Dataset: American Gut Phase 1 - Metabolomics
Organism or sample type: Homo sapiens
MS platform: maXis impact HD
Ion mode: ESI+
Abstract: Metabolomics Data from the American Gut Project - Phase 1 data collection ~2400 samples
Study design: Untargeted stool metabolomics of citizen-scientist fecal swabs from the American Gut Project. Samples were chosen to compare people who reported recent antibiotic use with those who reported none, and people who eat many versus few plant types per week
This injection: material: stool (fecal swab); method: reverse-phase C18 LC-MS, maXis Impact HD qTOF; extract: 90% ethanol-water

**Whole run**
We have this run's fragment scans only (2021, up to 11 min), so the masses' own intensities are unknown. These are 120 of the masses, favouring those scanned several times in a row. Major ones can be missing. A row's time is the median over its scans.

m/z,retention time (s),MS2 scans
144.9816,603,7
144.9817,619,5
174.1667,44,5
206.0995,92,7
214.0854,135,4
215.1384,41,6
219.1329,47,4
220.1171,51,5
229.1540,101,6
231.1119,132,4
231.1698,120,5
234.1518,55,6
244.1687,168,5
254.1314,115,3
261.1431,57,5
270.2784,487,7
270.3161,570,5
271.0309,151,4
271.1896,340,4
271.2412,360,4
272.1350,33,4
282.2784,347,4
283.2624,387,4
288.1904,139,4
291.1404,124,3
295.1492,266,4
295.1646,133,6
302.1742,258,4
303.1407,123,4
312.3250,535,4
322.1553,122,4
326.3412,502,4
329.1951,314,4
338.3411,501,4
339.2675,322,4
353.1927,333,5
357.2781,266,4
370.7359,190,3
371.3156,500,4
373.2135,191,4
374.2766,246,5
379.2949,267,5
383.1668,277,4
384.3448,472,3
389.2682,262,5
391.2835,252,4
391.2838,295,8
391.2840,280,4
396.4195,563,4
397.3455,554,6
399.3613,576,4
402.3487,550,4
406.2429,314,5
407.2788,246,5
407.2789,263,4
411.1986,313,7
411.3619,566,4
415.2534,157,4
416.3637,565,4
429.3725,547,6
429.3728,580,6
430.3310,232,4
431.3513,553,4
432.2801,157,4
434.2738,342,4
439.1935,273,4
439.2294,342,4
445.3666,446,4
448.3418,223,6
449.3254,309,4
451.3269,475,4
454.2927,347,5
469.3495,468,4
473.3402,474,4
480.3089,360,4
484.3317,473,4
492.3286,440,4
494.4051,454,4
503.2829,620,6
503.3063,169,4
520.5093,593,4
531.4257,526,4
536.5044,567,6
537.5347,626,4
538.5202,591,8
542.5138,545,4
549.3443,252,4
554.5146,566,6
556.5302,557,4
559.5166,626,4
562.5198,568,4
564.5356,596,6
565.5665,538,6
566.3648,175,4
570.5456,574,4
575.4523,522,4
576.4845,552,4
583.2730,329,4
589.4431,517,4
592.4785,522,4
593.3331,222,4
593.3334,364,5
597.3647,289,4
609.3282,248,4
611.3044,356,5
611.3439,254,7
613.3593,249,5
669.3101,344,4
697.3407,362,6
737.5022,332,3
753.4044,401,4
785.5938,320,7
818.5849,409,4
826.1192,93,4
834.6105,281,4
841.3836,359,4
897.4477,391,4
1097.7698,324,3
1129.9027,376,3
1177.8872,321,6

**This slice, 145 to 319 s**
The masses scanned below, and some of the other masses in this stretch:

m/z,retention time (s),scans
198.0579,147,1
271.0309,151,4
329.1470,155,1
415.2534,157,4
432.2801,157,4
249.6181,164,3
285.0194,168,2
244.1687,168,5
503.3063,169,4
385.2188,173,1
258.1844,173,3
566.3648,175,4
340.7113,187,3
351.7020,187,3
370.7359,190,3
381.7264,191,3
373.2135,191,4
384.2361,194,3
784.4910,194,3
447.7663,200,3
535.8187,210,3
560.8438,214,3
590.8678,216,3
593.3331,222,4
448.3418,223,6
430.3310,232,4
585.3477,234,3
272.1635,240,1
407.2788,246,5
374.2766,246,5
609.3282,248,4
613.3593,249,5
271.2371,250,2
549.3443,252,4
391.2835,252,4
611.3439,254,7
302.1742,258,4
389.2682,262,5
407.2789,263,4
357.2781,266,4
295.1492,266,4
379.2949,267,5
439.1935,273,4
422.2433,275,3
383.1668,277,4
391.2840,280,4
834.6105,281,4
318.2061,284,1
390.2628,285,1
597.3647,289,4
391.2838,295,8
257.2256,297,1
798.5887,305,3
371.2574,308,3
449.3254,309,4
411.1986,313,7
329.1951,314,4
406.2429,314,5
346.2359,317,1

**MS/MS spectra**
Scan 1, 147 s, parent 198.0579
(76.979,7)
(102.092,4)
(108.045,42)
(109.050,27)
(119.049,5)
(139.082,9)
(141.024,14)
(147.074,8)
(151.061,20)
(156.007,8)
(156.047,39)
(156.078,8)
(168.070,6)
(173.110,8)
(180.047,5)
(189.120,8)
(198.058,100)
Composition C9H12NO2S+; not identified further.
Peak formulas, by exact mass: 108.045: C6H6NO+; 119.049: C8H7O+; 156.047: C7H10NOS+; 180.047: C9H10NOS+; 198.058: C9H12NO2S+ precursor

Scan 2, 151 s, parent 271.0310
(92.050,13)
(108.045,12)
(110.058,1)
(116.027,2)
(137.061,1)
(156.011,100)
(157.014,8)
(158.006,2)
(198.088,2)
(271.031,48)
Putatively sulfamethizole (C9H10N4O2S2, [M+H]+): Cc1nnc(NS(=O)(=O)c2ccc(N)cc2)s1. Compound class: Benzene and substituted derivatives.
Peak formulas, by exact mass: 92.050: C6H6N+ (*c1ccc(N)cc1); 108.045: C6H6NO+; 116.027: C3H6N3S+; 156.011: C6H6NO2S+ (*S(=O)(=O)c1ccc(N)cc1); 271.031: C9H11N4O2S2+ precursor

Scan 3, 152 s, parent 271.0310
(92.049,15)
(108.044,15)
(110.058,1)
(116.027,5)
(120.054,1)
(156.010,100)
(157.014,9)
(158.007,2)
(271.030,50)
Putatively sulfamethizole (C9H10N4O2S2, [M+H]+): N(c1nnc(C)s1)S(=O)(=O)c1ccc(N)cc1. Compound class: Benzenoids / Benzene and substituted derivatives.
Peak formulas, by exact mass: 92.049: C6H6N+ (*c1ccc(N)cc1); 108.044: C6H6NO+; 116.027: C3H6N3S+; 156.010: C6H6NO2S+ (*S(=O)(=O)c1ccc(N)cc1); 158.007: C6H8NS2+; 271.030: C9H11N4O2S2+ precursor

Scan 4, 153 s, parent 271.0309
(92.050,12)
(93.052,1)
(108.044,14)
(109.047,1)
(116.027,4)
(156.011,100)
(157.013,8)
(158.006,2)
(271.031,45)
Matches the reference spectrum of sulfamethizole. Formula C9H10N4O2S2, ion [M+H]+, structure Cc1nnc(NS(=O)(=O)c2ccc(N)cc2)s1. Belongs to Benzenoids > Benzene and substituted derivatives.
Peak formulas, by exact mass: 92.050: C6H6N+ (*c1ccc(N)cc1); 108.044: C6H6NO+; 116.027: C3H6N3S+; 156.011: C6H6NO2S+ (*S(=O)(=O)c1ccc(N)cc1); 271.031: C9H11N4O2S2+ precursor

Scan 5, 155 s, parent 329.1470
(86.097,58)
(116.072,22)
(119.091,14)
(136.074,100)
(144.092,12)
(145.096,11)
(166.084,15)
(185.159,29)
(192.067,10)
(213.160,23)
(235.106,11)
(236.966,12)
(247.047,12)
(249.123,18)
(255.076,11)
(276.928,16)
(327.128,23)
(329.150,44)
Likely formula C18H20N2O4 ([M+H]+, ion C18H21N2O4+). A better scan would help confirm this.
Chance of each structure for C18H20N2O4 [M+H]+: Tyr-Phe, NC(Cc1ccc(O)cc1)C(=O)NC(Cc1ccccc1)C(=O)O, p=0.10; other, p=0.90
Peak formulas, by exact mass: 86.097: C5H12N+; 145.096: C6H13N2O2+; 166.084: C9H12NO2+; 235.106: C12H15N2O3+; 249.123: C13H17N2O3+; 255.076: C14H11N2O3+; 329.150: C18H21N2O4+ precursor

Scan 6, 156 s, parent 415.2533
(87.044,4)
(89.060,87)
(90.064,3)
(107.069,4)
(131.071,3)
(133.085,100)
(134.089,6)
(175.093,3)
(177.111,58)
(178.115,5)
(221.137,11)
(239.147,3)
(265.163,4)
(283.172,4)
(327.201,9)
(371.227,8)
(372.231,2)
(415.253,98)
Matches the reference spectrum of Nonaethylene glycol. Formula C18H38O10, ion [M+H]+, structure C(COCCO)OCCOCCOCCOCCOCCOCCOCCO. Class: Organooxygen compounds.
Peak formulas, by exact mass: 87.044: C4H7O2+; 89.060: C4H9O2+ (*CCOCCO); 107.069: C4H11O3+ (*OCCOCCO); 131.071: C6H11O3+; 133.085: C6H13O3+ (*CCOCCOCCO); 177.111: C8H17O4+ (*CCOCCOCCOCCO); 221.137: C10H21O5+ (*CCOCCOCCOCCOCCO); 239.147: C10H23O6+ (*OCCOCCOCCOCCOCCO); 265.163: C12H25O6+ (*CCOCCOCCOCCOCCOCCO); 283.172: C12H27O7+ (*OCCOCCOCCOCCOCCOCCO); 327.201: C14H31O8+ (*OCCOCCOCCOCCOCCOCCOCCO); 371.227: C16H35O9+; 415.253: C18H39O10+ precursor

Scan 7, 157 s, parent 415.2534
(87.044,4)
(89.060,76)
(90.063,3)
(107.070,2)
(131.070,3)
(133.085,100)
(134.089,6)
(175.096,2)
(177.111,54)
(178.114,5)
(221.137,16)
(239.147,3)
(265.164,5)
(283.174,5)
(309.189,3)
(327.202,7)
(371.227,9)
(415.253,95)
Level 2: Nonaethylene glycol | C18H38O10 | [M+H]+ | OCCOCCOCCOCCOCCOCCOCCOCCOCCO. Compound class: Organooxygen compounds.
Peak formulas, by exact mass: 87.044: C4H7O2+; 89.060: C4H9O2+ (*CCOCCO); 107.070: C4H11O3+ (*OCCOCCO); 131.070: C6H11O3+; 133.085: C6H13O3+ (*CCOCCOCCO); 175.096: C8H15O4+; 177.111: C8H17O4+ (*CCOCCOCCOCCO); 221.137: C10H21O5+ (*CCOCCOCCOCCOCCO); 239.147: C10H23O6+ (*OCCOCCOCCOCCOCCO); 265.164: C12H25O6+ (*CCOCCOCCOCCOCCOCCO); 283.174: C12H27O7+ (*OCCOCCOCCOCCOCCOCCO); 309.189: C14H29O7+ (*CCOCCOCCOCCOCCOCCOCCO); 327.202: C14H31O8+ (*OCCOCCOCCOCCOCCOCCOCCO); 371.227: C16H35O9+; 415.253: C18H39O10+ precursor

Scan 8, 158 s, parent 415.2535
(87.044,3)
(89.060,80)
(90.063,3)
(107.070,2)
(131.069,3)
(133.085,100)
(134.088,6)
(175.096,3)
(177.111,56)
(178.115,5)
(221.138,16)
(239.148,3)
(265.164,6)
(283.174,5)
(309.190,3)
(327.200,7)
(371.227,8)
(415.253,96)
C18H38O10, seen as [M+H]+. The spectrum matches Nonaethylene glycol, OCCOCCOCCOCCOCCOCCOCCOCCOCCO (MSI level 2). Compound class: Organic oxygen compounds / Organooxygen compounds.
Peak formulas, by exact mass: 87.044: C4H7O2+; 89.060: C4H9O2+ (*CCOCCO); 107.070: C4H11O3+ (*OCCOCCO); 131.069: C6H11O3+; 133.085: C6H13O3+ (*CCOCCOCCO); 175.096: C8H15O4+; 177.111: C8H17O4+ (*CCOCCOCCOCCO); 221.138: C10H21O5+ (*CCOCCOCCOCCOCCO); 239.148: C10H23O6+ (*OCCOCCOCCOCCOCCO); 265.164: C12H25O6+ (*CCOCCOCCOCCOCCOCCO); 283.174: C12H27O7+ (*OCCOCCOCCOCCOCCOCCO); 309.190: C14H29O7+ (*CCOCCOCCOCCOCCOCCOCCO); 327.200: C14H31O8+ (*OCCOCCOCCOCCOCCOCCOCCO); 371.227: C16H35O9+; 415.253: C18H39O10+ precursor

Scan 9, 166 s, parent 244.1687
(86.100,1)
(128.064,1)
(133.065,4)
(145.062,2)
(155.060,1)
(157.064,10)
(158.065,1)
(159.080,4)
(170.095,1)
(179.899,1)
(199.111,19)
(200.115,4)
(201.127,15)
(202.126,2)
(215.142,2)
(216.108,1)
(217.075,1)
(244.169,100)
Composition C16H22NO+; not identified further. Likely class: Morphinans.
Peak formulas, by exact mass: 133.065: C9H9O+; 157.064: C11H9O+; 159.080: C11H11O+; 170.095: C12H12N+; 199.111: C14H15O+; 201.127: C14H17O+; 215.142: C15H19O+; 244.169: C16H22NO+ precursor

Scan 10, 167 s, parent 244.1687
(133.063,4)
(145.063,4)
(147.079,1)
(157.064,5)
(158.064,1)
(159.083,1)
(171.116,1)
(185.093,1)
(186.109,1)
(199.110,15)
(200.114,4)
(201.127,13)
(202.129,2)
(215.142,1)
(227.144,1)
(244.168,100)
Composition C16H22NO+; not identified further. Likely class: Morphinans.
Peak formulas, by exact mass: 133.063: C9H9O+; 145.063: C10H9O+; 147.079: C10H11O+; 157.064: C11H9O+; 171.116: C13H15+; 199.110: C14H15O+; 201.127: C14H17O+; 215.142: C15H19O+; 227.144: C16H19O+; 244.168: C16H22NO+ precursor

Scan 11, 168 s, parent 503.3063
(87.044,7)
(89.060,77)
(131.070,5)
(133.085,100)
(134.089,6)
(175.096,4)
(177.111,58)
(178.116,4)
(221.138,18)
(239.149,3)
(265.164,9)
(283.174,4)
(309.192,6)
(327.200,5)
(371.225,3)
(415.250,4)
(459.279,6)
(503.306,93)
[M+H]+ of undecaethylene glycol (C22H46O12); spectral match. OCCOCCOCCOCCOCCOCCOCCOCCOCCOCCOCCO. Class: Organooxygen compounds.
Peak formulas, by exact mass: 87.044: C4H7O2+; 89.060: C4H9O2+ (*CCOCCO); 131.070: C6H11O3+; 133.085: C6H13O3+ (*CCOCCOCCO); 175.096: C8H15O4+; 177.111: C8H17O4+ (*CCOCCOCCOCCO); 221.138: C10H21O5+ (*CCOCCOCCOCCOCCO); 239.149: C10H23O6+ (*OCCOCCOCCOCCOCCO); 265.164: C12H25O6+ (*CCOCCOCCOCCOCCOCCO); 283.174: C12H27O7+ (*OCCOCCOCCOCCOCCOCCO); 327.200: C14H31O8+ (*OCCOCCOCCOCCOCCOCCOCCO); 503.306: C22H47O12+ precursor

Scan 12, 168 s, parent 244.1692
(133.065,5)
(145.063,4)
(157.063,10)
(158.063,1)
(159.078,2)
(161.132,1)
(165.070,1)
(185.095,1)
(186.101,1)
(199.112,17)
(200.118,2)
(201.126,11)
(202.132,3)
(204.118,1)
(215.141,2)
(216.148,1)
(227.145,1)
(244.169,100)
Composition C16H22NO+; not identified further. Likely class: Morphinans.
Peak formulas, by exact mass: 133.065: C9H9O+; 145.063: C10H9O+; 157.063: C11H9O+; 161.132: C12H17+; 185.095: C13H13O+; 199.112: C14H15O+; 201.126: C14H17O+; 215.141: C15H19O+; 244.169: C16H22NO+ precursor

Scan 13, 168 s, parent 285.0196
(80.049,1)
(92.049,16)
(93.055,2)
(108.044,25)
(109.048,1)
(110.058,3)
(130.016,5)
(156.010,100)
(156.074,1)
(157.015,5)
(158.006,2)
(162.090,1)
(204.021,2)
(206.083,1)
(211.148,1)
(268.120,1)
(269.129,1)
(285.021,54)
Level 2: Sulfachloropyridazine | C10H9ClN4O2S | [M+H]+ | Nc1ccc(S(=O)(=O)Nc2ccc(Cl)nn2)cc1 Alternative with the same formula: Sulfaclozine (Nc1ccc(S(=O)(=O)Nc2cncc(Cl)n2)cc1). (Benzenoids / Benzene and substituted derivatives).
Peak formulas, by exact mass: 92.049: C6H6N+; 108.044: C6H6NO+; 130.016: C4H5ClN3+; 156.010: C6H6NO2S+; 285.021: C10H10ClN4O2S+ precursor

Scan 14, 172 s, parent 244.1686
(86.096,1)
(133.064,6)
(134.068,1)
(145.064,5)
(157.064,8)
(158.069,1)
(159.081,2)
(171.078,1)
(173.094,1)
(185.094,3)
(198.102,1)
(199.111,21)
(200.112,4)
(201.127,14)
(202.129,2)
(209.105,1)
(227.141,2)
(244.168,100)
Composition C16H22NO+; not identified further. Likely class: Morphinans.
Peak formulas, by exact mass: 133.064: C9H9O+; 145.064: C10H9O+; 157.064: C11H9O+; 159.081: C11H11O+; 185.094: C13H13O+; 199.111: C14H15O+; 201.127: C14H17O+; 227.141: C16H19O+; 244.168: C16H22NO+ precursor

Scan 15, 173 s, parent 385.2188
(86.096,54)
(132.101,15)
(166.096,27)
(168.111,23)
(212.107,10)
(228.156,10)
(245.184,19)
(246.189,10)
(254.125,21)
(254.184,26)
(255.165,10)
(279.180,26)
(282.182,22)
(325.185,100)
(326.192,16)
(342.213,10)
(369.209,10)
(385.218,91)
Ion formula probably C16H29N6O5+.
Peak formulas, by exact mass: 86.096: C5H12N+; 132.101: C6H14NO2+; 245.184: C12H25N2O3+; 246.189: C10H24N5O2+; 254.125: C10H16N5O3+; 254.184: C13H24N3O2+; 255.165: C8H23N4O5+; 279.180: C14H23N4O2+; 282.182: C14H24N3O3+; 325.185: C15H25N4O4+; 342.213: C15H28N5O4+; 385.218: C16H29N6O5+ precursor

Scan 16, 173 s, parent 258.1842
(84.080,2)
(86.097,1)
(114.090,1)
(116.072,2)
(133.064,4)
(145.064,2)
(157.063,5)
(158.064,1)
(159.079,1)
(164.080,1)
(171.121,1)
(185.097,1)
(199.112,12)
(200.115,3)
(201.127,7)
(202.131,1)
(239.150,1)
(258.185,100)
[M+H]+ of C17H23NO, probably Dextrorphan, CN1CCC23CCCCC2C1Cc1ccc(O)cc13. Likely class: Morphinans.
Chance of each structure for C17H23NO [M+H]+: Dextrorphan, CN1CCC23CCCCC2C1Cc1ccc(O)cc13, p=0.81; other, p=0.19
Peak formulas, by exact mass: 84.080: C5H10N+ tetrahydropyridinium (piperidine type); 86.097: C5H12N+; 114.090: C6H12NO+; 133.064: C9H9O+; 145.064: C10H9O+; 157.063: C11H9O+; 159.079: C11H11O+; 199.112: C14H15O+; 201.127: C14H17O+; 258.185: C17H24NO+ precursor

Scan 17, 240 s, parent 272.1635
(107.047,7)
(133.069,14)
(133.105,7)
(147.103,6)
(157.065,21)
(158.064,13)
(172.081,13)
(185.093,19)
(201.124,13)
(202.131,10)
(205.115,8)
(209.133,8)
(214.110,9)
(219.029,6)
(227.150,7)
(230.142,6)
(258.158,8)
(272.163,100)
Composition C17H22NO2+; not identified further. A better scan would help confirm this.

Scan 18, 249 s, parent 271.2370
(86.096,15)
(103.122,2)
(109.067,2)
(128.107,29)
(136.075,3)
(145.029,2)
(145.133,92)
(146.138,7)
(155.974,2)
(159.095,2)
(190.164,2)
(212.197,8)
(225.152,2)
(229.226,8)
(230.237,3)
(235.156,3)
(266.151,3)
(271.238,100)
Likely formula C15H30N2O2 ([M+H]+, ion C15H31N2O2+).
Chance of each structure for C15H30N2O2 [M+H]+: CCCCCCCC(=O)NCCCCCNC(C)=O (in silico), p=0.22; other, p=0.78
Peak formulas, by exact mass: 86.096: C5H12N+; 128.107: C7H14NO+; 145.133: C7H17N2O+; 229.226: C13H29N2O+; 271.238: C15H31N2O2+ precursor

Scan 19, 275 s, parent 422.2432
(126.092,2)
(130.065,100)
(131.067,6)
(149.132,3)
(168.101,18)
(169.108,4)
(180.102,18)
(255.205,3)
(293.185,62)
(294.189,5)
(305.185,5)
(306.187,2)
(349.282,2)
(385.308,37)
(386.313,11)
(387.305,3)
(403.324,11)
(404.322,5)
Likely formula C25H31N3O3 ([M+H]+, ion C25H32N3O3+).
Peak formulas, by exact mass: 130.065: C9H8N+; 168.101: C9H14NO2+; 180.102: C10H14NO2+; 293.185: C16H25N2O3+; 305.185: C17H25N2O3+

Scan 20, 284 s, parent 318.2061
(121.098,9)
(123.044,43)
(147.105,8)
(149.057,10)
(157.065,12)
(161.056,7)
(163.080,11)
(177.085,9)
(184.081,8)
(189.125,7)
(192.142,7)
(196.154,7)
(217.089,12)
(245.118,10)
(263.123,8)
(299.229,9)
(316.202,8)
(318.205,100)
Ion formula probably C19H28NO3+.

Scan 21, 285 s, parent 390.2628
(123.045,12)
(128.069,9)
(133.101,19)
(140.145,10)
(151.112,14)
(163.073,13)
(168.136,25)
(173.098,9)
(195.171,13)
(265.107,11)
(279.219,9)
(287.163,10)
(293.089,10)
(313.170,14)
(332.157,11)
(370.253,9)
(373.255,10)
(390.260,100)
Ion formula probably C23H36NO4+.

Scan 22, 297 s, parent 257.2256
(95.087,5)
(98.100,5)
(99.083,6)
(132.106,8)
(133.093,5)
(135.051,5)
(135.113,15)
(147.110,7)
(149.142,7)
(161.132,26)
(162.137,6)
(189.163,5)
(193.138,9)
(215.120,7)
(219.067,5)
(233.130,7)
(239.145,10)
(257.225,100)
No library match. No formula scored well. Mass differences fit C5H8 to 189.163. Small ions: 161.132 C12H17+.

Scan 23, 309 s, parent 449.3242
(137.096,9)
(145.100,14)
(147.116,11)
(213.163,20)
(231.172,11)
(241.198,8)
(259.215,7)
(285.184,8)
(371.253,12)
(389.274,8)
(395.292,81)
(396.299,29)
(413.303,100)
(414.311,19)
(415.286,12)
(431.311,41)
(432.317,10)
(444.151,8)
Composition C27H45O5+; not identified further. Likely class: Steroids and steroid derivatives.
Peak formulas, by exact mass: 137.096: C9H13O+; 145.100: C11H13+; 147.116: C11H15+; 213.163: C16H21+; 231.172: C16H23O+; 395.292: C27H39O2+; 413.303: C27H41O3+; 415.286: C26H39O4+; 431.311: C27H43O4+

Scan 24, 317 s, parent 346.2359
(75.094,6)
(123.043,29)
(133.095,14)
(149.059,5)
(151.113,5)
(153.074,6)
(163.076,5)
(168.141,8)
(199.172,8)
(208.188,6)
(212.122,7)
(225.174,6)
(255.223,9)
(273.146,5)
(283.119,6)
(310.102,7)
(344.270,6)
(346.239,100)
Ion formula probably C21H32NO3+.

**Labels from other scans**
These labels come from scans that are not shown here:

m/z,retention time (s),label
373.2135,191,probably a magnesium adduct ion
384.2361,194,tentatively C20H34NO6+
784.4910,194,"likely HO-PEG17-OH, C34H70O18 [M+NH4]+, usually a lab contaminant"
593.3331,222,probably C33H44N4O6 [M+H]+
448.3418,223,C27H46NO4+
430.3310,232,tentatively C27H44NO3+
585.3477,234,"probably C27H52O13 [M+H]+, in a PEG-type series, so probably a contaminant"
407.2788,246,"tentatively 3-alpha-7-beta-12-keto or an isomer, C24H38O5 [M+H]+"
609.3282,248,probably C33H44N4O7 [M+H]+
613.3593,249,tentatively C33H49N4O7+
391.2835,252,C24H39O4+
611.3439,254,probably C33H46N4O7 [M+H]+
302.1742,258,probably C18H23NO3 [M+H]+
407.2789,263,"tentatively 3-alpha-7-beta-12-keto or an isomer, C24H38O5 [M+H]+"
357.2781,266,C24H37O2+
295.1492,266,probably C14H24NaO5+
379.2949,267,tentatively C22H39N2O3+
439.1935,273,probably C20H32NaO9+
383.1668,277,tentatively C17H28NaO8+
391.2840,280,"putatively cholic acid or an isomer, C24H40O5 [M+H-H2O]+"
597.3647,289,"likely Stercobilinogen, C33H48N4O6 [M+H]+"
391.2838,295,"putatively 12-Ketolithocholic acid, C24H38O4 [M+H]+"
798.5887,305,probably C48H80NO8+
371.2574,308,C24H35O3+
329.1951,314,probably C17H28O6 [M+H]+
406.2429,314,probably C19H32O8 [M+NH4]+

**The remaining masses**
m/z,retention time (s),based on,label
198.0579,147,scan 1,C9H12NO2S+
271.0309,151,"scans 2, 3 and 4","putatively sulfamethizole, C9H10N4O2S2 [M+H]+, often an added standard"
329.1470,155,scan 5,probably C18H20N2O4 [M+H]+
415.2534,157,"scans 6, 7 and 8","putatively Nonaethylene glycol, C18H38O10 [M+H]+, usually a lab contaminant"
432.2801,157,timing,"probably [M+NH4]+ of the molecule that gives 415.2534 (putatively Nonaethylene glycol), usually a lab contaminant"
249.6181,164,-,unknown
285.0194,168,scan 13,"putatively Sulfachloropyridazine or an isomer, C10H9ClN4O2S [M+H]+, often an added standard"
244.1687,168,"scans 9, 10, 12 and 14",C16H22NO+
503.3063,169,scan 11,"putatively undecaethylene glycol, C22H46O12 [M+H]+, usually a lab contaminant"
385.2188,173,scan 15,tentatively C16H29N6O5+
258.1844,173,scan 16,"likely Dextrorphan, C17H23NO [M+H]+"
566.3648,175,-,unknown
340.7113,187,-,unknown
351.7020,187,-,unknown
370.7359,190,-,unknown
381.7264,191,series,"likely an ethoxylated polymer, in a series 44.026 Da apart in neutral mass"
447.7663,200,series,"likely an ethoxylated polymer, in a series 44.026 Da apart in neutral mass"
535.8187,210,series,"likely an ethoxylated polymer, in a series 44.026 Da apart in neutral mass"
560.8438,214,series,"likely an ethoxylated polymer, in a series 44.026 Da apart in neutral mass"
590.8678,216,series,"likely an ethoxylated polymer, in a series 44.026 Da apart in neutral mass"
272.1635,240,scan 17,probably C17H22NO2+
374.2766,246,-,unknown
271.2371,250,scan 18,probably C15H30N2O2 [M+H]+
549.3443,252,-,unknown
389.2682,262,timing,probably [M+H-H2O]+ of the molecule that gives 407.2789 (tentatively 3-alpha-7-beta-12-keto or an isomer)
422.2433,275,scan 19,probably C25H31N3O3 [M+H]+
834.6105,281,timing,probably [2M+NH4]+ of the molecule that gives 391.2840 (putatively cholic acid or an isomer)
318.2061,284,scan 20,tentatively C19H28NO3+
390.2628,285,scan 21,tentatively C23H36NO4+
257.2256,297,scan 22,unknown
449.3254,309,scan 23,C27H45O5+
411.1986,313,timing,probably [M+Na]+ of the molecule that gives 406.2429 (C19H32O8)
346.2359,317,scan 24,tentatively C21H32NO3+

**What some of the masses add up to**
- At 157 s, 2 masses probably come from one molecule, putatively Nonaethylene glycol (C18H38O10), usually a lab contaminant: 415.2534 [M+H]+ and 432.2801 [M+NH4]+.
- At 263 s, 2 masses probably come from one molecule, tentatively 3-alpha-7-beta-12-keto or an isomer (C24H38O5): 407.2789 [M+H]+ and 389.2682 [M+H-H2O]+.
- At 280 s, 2 masses probably come from one molecule, putatively cholic acid or an isomer (C24H40O5): 391.2840 [M+H-H2O]+ and 834.6105 [2M+NH4]+.
- At 314 s, 2 masses probably come from one molecule, C19H32O8: 406.2429 [M+NH4]+ and 411.1986 [M+Na]+.